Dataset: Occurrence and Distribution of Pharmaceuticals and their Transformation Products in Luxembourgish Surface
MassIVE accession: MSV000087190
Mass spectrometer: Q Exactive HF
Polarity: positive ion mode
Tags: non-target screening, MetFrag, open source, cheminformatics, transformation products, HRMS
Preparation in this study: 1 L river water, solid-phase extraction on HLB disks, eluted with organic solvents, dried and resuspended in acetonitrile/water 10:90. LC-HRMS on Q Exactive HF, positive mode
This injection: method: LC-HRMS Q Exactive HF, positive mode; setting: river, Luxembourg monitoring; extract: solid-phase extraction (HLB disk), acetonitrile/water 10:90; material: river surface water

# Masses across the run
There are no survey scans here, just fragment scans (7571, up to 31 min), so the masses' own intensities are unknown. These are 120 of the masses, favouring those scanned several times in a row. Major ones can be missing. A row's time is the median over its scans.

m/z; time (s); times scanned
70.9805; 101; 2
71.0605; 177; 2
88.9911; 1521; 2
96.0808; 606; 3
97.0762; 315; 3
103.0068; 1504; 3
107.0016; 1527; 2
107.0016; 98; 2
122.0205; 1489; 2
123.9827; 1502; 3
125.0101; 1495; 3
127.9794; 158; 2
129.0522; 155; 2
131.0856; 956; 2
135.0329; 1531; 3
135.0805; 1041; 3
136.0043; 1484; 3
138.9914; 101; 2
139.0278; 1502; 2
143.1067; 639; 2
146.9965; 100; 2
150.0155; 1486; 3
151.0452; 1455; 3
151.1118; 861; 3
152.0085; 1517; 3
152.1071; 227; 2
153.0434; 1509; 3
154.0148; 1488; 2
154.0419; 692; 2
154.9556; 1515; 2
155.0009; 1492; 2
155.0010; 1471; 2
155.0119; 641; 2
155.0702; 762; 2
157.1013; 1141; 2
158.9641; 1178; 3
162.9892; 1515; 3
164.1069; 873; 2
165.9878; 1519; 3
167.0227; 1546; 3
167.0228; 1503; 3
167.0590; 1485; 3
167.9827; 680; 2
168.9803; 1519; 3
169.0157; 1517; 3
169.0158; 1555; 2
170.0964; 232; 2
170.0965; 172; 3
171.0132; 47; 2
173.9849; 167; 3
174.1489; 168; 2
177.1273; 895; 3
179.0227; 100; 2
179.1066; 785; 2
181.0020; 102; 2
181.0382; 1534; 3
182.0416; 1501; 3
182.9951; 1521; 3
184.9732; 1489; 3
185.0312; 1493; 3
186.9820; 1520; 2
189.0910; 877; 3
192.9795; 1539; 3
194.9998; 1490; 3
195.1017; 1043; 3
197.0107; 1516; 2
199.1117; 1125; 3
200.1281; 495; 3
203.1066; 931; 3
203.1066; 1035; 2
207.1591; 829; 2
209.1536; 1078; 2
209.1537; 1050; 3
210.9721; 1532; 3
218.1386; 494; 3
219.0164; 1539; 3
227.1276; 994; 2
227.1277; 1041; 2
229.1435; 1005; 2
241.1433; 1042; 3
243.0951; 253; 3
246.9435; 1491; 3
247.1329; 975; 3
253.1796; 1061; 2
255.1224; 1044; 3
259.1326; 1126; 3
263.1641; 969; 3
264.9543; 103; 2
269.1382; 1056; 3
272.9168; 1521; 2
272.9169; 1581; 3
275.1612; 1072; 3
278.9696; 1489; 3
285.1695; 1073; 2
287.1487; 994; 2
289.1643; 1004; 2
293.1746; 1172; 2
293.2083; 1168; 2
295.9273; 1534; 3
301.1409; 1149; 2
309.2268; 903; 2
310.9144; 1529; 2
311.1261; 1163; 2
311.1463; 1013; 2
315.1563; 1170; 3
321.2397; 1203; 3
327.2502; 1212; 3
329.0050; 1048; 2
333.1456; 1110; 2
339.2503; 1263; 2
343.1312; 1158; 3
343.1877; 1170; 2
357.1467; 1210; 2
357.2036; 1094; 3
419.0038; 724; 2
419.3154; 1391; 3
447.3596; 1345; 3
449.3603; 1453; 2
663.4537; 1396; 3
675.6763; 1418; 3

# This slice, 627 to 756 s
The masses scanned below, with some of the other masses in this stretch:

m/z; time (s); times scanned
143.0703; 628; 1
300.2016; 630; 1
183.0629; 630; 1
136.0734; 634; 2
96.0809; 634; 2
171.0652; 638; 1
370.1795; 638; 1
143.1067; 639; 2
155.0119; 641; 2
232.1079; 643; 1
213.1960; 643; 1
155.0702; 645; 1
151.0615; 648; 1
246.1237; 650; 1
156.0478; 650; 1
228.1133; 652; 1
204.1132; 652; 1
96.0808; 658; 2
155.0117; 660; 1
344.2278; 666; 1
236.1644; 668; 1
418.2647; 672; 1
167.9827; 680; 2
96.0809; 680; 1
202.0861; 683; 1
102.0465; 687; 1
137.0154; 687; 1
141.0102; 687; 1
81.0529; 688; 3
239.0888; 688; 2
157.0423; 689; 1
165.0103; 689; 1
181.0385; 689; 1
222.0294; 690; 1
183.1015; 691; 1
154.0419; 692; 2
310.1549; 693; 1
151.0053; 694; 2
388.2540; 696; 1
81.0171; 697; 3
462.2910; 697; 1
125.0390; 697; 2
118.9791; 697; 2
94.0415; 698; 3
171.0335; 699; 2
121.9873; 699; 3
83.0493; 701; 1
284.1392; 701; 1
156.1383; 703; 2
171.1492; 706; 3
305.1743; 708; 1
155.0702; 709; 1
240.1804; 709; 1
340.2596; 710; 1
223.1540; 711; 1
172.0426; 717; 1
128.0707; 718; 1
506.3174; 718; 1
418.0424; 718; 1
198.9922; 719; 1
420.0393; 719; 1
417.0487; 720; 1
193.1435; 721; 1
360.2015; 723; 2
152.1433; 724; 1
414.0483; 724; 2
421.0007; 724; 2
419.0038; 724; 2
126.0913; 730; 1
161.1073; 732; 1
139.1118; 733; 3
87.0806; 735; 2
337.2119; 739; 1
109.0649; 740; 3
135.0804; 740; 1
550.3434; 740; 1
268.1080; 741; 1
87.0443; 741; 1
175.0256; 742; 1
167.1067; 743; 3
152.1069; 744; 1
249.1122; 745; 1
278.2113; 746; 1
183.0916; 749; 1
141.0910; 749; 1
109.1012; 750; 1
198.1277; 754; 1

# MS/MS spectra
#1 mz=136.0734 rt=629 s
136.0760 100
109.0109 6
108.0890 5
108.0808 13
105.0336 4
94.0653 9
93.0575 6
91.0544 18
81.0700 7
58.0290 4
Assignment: Peaks explained: 108.0808 C7H10N+, 94.0653 C6H8N+, 91.0544 C7H7+. Composition C8H10NO+; not identified further. (p = 0.92)

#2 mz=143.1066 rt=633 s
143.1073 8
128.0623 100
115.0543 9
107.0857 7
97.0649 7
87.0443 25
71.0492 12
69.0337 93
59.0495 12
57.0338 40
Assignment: Mass differences fit C4H8 to 87.0443. Likely formula C8H14O2 ([M+H]+, ion C8H15O2+). (p = 0.90)

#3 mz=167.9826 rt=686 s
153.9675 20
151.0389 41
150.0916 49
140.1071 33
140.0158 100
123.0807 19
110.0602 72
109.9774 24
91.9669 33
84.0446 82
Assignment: No confident match or formula.

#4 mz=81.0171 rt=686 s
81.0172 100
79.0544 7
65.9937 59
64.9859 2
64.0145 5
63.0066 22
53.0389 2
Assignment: Mass differences fit H2O to 63.0066.

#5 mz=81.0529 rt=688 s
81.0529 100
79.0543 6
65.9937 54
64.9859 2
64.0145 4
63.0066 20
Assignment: Ion formula probably C5H6N+. What was isolated is the M+1 isotope of that ion.

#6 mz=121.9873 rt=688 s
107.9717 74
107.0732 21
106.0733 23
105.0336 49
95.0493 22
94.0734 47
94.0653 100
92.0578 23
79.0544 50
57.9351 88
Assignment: No confident match or formula.

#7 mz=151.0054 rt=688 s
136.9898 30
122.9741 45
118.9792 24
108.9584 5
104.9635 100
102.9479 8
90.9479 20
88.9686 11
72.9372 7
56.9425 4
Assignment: Reads as inorganic or metal-containing ion. (p = 0.80)

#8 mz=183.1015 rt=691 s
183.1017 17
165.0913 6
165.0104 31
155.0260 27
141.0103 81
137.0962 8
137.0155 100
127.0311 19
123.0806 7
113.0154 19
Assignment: Likely formula C10H14O3 ([M+H]+, ion C10H15O3+). Some main peaks are unassigned, so the spectrum may be mixed.

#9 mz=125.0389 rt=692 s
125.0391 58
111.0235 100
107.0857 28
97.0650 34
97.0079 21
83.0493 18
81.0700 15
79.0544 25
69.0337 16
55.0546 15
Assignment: Mass differences fit C2H4 to 97.0079.

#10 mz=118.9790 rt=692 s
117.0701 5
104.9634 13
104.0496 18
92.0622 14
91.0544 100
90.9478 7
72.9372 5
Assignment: Unknown.

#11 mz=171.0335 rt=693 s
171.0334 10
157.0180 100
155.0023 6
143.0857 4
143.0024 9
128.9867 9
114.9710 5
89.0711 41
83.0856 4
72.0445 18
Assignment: Likely calcium adduct ion: CaC7H10NNa+. (p = 0.72)

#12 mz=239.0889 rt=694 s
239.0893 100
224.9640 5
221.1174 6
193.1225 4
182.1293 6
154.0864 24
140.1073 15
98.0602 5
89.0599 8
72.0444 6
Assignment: Composition C10H16NaO5+; not identified further. This scan alone may not settle the call.

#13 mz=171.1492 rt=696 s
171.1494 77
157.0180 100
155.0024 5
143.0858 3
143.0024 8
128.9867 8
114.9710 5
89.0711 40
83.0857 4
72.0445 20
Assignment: Ion formula probably C9H19N2O+.

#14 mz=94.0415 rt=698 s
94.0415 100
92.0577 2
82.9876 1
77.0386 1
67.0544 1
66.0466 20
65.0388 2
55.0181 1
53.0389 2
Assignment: Mass differences fit CO to 66.0466. By mass alone: 77.0386 C6H5+, 65.0388 C5H5+, 53.0389 C4H5+.

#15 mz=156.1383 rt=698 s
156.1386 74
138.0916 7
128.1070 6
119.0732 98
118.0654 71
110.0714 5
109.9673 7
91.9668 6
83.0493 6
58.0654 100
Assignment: Ion formula probably C9H18NO+.

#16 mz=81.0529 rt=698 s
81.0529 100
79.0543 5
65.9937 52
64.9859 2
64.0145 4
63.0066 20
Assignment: Ion formula probably C5H6N+. What was isolated is the M+1 isotope of that ion.

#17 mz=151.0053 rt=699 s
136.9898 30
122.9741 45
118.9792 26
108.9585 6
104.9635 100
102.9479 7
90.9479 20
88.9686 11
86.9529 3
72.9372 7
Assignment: Reads as inorganic or metal-containing ion. (p = 0.80)

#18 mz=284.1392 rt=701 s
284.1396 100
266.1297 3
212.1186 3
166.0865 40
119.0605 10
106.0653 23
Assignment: Fragments: 166.0865 C9H12NO2+, 106.0653 C7H8N+. Likely formula C16H17N3O2 ([M+H]+, ion C16H18N3O2+). (p = 0.98).
Structure candidates for C16H17N3O2 [M+H]+, most likely first: NC(=Nc1ccccc1)N(CCC(=O)O)c1ccccc1 (in silico) (14%); not listed (86%)

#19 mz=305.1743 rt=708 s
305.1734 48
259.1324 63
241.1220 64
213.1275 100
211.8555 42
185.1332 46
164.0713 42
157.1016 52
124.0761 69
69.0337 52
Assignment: Mass differences fit C2H6O to 259.1324. Ion formula probably C18H25O4+. (p = 0.81)

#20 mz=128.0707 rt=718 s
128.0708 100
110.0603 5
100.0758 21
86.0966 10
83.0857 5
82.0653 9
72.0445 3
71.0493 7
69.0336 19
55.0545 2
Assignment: Mass differences fit H2O to 110.0603, CO to 100.0758, CH2O2 to 82.0653. Assigned product ions: 110.0603 C6H8NO+, 100.0758 C5H10NO+, 82.0653 C5H8N+, 72.0445 C3H6NO+, 71.0493 C4H7O+, 69.0336 C4H5O+. Likely formula C6H9NO2 ([M+H]+, ion C6H10NO2+). (p = 0.86)

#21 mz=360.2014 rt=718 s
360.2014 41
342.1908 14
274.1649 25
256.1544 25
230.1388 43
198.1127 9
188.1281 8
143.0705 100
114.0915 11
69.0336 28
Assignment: Likely formula C17H29NO7 ([M+H]+, ion C17H30NO7+). (p = 0.97).
Structure candidates for C17H29NO7 [M+H]+, most likely first: C=C(C)C(=O)OCC(O)CN(CC(C)O)CC(O)COC(=O)C(=C)C (in silico) (14%); not listed (86%)

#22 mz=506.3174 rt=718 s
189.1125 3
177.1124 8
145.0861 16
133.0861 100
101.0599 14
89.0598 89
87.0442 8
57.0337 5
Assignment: Fragments: 145.0861 C7H13O3+, 133.0861 C6H13O3+, 101.0599 C5H9O2+, 89.0598 C4H9O2+. Likely formula C21H44O12 ([M+NH4]+, ion C21H48NO12+). (p = 0.99).
Structure candidates for C21H44O12 [M+NH4]+, most likely first: OCCOCCOCCOCCOCCOCC(O)COCCOCCOCCOCCO (in silico) (6%); OCCOCCOCCOCCOCCOCCOCC(O)COCCOCCOCCO (in silico) (6%); not listed (88%)

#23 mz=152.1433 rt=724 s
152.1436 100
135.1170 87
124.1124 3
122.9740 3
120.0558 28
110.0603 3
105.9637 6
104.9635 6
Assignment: Composition C10H18N+; not identified further. (p = 1.00) Class: Organonitrogen compounds.

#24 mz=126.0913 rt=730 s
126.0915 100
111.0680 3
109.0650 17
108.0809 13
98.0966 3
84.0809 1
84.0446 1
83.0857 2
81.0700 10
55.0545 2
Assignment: Peaks explained: 109.0650 C7H9O+, 108.0809 C7H10N+, 98.0966 C6H12N+, 83.0857 C6H11+, 81.0700 C6H9+, 55.0545 C4H7+. Composition C7H12NO+; not identified further. (p = 1.00)

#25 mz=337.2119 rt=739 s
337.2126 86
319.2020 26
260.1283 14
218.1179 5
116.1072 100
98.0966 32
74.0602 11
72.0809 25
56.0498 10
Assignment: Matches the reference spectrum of Acebutolol. Formula C18H28N2O4, ion [M+H]+, structure CCCC(=O)Nc1ccc(OCC(O)CNC(C)C)c(C(C)=O)c1. Compound class: Organic oxygen compounds / Organooxygen compounds.

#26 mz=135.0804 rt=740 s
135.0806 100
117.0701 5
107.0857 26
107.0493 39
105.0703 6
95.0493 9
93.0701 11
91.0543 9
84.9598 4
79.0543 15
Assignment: Peaks explained: 107.0857 C8H11+, 107.0493 C7H7O+. Composition C9H11O+; not identified further. (p = 1.00)

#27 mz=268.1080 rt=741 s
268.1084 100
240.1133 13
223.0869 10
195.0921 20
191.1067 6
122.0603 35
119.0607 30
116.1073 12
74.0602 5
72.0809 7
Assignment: Mass differences fit CO to 240.1133, CH3NO to 223.0869. By mass alone: 122.0603 C7H8NO+, 119.0607 C7H7N2+, 116.1073 C6H14NO+, 74.0602 C3H8NO+, 72.0809 C4H10N+. Formula candidates: C15H14N3O2+, score 0.67. The first would be C15H13N3O2 as [M+H]+.

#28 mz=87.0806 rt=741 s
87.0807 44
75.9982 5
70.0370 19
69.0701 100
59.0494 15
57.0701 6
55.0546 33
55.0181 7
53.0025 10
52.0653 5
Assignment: Assigned product ions: 69.0701 C5H9+, 55.0546 C4H7+. Likely formula C5H10O ([M+H]+, ion C5H11O+). (p = 0.94).
Structure candidates for C5H10O [M+H]+, most likely first: Cyclopentanol, OC1CCCC1 (22%); 2-Methyltetrahydrofuran, CC1CCCO1 (5%); Isoprenol, C=C(C)CCO (4%); Tetrahydropyran, C1CCOCC1 (3%); not listed (66%)

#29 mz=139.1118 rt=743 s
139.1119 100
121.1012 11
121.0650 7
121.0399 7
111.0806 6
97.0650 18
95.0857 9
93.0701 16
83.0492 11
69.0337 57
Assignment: Fragments: 97.0650 C6H9O+, 93.0701 C7H9+, 69.0337 C4H5O+. [M+H]+, C9H14O, CC1=CC(=O)CC(C)(C)C1, Isophorone [level 2]

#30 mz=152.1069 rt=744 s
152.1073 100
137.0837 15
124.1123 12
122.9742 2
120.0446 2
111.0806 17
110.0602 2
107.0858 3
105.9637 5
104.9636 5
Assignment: Composition C9H14NO+; not identified further. (p = 1.00)

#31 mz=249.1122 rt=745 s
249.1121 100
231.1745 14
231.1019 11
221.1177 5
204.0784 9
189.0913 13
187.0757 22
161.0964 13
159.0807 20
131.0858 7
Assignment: Composition C14H17O4+; not identified further. (p = 1.00)

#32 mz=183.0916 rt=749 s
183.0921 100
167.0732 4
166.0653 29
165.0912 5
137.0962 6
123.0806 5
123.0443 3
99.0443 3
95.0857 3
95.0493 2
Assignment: Likely formula C12H10N2 ([M+H]+, ion C12H11N2+). (p = 0.98)

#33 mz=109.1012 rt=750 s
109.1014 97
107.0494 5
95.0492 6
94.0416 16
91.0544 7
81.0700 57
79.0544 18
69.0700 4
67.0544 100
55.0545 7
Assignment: Composition C8H13+; not identified further. (p = 1.00)

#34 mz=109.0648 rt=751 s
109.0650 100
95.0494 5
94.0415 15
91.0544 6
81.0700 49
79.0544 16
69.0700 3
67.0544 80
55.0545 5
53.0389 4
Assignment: Assigned ions: 81.0700 C6H9+, 67.0544 C5H7+. Composition C7H9O+; not identified further. (p = 1.00)

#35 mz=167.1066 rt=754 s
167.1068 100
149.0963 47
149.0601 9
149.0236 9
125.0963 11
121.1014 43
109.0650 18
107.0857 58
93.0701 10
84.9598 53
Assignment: Peaks explained: 149.0963 C10H13O+, 125.0963 C8H13O+, 121.1014 C9H13+, 109.0650 C7H9O+, 107.0857 C8H11+, 93.0701 C7H9+. Composition C10H15O2+; not identified further. (p = 1.00)

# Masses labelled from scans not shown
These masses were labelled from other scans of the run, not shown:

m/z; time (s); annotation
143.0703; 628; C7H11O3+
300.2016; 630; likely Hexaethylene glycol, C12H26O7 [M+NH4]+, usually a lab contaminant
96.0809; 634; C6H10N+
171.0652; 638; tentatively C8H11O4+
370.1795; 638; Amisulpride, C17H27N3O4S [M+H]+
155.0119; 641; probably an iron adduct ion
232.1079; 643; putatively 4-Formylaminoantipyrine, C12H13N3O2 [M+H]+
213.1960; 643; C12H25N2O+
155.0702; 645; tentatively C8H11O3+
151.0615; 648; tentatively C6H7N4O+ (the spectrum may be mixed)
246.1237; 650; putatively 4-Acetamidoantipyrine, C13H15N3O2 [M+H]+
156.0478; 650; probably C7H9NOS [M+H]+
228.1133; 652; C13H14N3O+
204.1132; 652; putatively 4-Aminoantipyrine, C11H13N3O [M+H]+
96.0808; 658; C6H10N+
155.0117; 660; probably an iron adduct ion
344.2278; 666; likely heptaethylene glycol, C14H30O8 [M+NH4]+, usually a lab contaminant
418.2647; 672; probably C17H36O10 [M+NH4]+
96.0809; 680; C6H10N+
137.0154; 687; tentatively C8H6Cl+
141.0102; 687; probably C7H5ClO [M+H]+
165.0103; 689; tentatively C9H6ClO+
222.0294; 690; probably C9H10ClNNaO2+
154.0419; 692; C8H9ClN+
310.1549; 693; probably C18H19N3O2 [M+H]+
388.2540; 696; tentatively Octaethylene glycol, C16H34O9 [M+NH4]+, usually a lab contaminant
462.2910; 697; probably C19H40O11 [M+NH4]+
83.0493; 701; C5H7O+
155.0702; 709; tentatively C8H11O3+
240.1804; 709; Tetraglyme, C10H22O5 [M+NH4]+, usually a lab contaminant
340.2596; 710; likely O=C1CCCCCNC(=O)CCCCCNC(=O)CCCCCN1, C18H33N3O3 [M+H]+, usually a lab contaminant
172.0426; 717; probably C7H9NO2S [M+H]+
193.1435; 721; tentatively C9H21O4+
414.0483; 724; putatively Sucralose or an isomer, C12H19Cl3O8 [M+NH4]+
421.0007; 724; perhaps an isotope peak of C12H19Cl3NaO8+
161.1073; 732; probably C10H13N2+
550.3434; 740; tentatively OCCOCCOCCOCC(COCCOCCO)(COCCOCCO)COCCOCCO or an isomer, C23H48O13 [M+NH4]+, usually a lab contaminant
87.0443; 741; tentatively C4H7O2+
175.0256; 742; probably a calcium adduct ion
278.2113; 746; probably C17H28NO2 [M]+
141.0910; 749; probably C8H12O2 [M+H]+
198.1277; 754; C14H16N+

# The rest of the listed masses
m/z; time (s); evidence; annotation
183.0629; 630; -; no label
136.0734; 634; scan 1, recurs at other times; C8H10NO+ (perhaps background, or a peak's tail)
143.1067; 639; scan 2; probably C8H14O2 [M+H]+
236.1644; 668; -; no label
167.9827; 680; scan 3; no label
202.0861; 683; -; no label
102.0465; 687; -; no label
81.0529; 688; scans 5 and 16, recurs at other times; perhaps an isotope peak of C5H6N+ (perhaps background, or a peak's tail)
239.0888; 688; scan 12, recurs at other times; probably C10H16NaO5+ (perhaps background, or a peak's tail)
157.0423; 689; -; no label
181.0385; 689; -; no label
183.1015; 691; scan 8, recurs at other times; probably C10H14O3 [M+H]+ (the spectrum may be mixed) (perhaps background, or a peak's tail)
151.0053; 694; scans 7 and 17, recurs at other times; probably an inorganic or metal-containing ion (perhaps background, or a peak's tail)
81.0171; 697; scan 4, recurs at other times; no label (perhaps background, or a peak's tail)
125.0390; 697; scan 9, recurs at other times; no label (perhaps background, or a peak's tail)
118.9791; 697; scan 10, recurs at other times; no label (perhaps background, or a peak's tail)
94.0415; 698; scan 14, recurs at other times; no label (perhaps background, or a peak's tail)
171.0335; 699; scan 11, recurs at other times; probably a calcium adduct ion (perhaps background, or a peak's tail)
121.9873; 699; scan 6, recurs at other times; no label (perhaps background, or a peak's tail)
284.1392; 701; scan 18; probably C16H17N3O2 [M+H]+
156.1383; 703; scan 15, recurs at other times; tentatively C9H18NO+ (perhaps background, or a peak's tail)
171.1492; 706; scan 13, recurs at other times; tentatively C9H19N2O+ (perhaps background, or a peak's tail)
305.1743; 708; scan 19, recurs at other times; tentatively C18H25O4+ (perhaps background, or a peak's tail)
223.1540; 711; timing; probably [M+H]+ of the molecule that gives 240.1804 (Tetraglyme), usually a lab contaminant
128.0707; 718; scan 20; probably C6H9NO2 [M+H]+
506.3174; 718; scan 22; probably C21H44O12 [M+NH4]+
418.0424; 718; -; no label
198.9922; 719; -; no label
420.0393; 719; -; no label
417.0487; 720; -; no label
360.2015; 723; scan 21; probably C17H29NO7 [M+H]+
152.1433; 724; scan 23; C10H18N+
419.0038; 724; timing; probably [M+Na]+ of the molecule that gives 414.0483 (putatively Sucralose or an isomer)
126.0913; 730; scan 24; C7H12NO+
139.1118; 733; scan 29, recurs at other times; putatively Isophorone, C9H14O [M+H]+ (perhaps background, or a peak's tail)
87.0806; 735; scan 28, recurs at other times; probably C5H10O [M+H]+ (perhaps background, or a peak's tail)
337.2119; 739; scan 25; putatively Acebutolol, C18H28N2O4 [M+H]+
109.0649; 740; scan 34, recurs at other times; C7H9O+ (perhaps background, or a peak's tail)
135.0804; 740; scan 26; C9H11O+
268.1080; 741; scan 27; no label
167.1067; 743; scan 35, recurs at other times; C10H15O2+ (perhaps background, or a peak's tail)
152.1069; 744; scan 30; C9H14NO+
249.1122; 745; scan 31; C14H17O4+
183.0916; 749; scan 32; probably C12H10N2 [M+H]+
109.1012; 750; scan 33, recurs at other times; C8H13+ (perhaps background, or a peak's tail)

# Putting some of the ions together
- At 709 s, 2 masses probably come from one molecule, Tetraglyme (C10H22O5), usually a lab contaminant: 240.1804 [M+NH4]+ and 223.1540 [M+H]+.
- At 724 s, 2 masses probably come from one molecule, putatively Sucralose or an isomer (C12H19Cl3O8): 414.0483 [M+NH4]+ and 419.0038 [M+Na]+.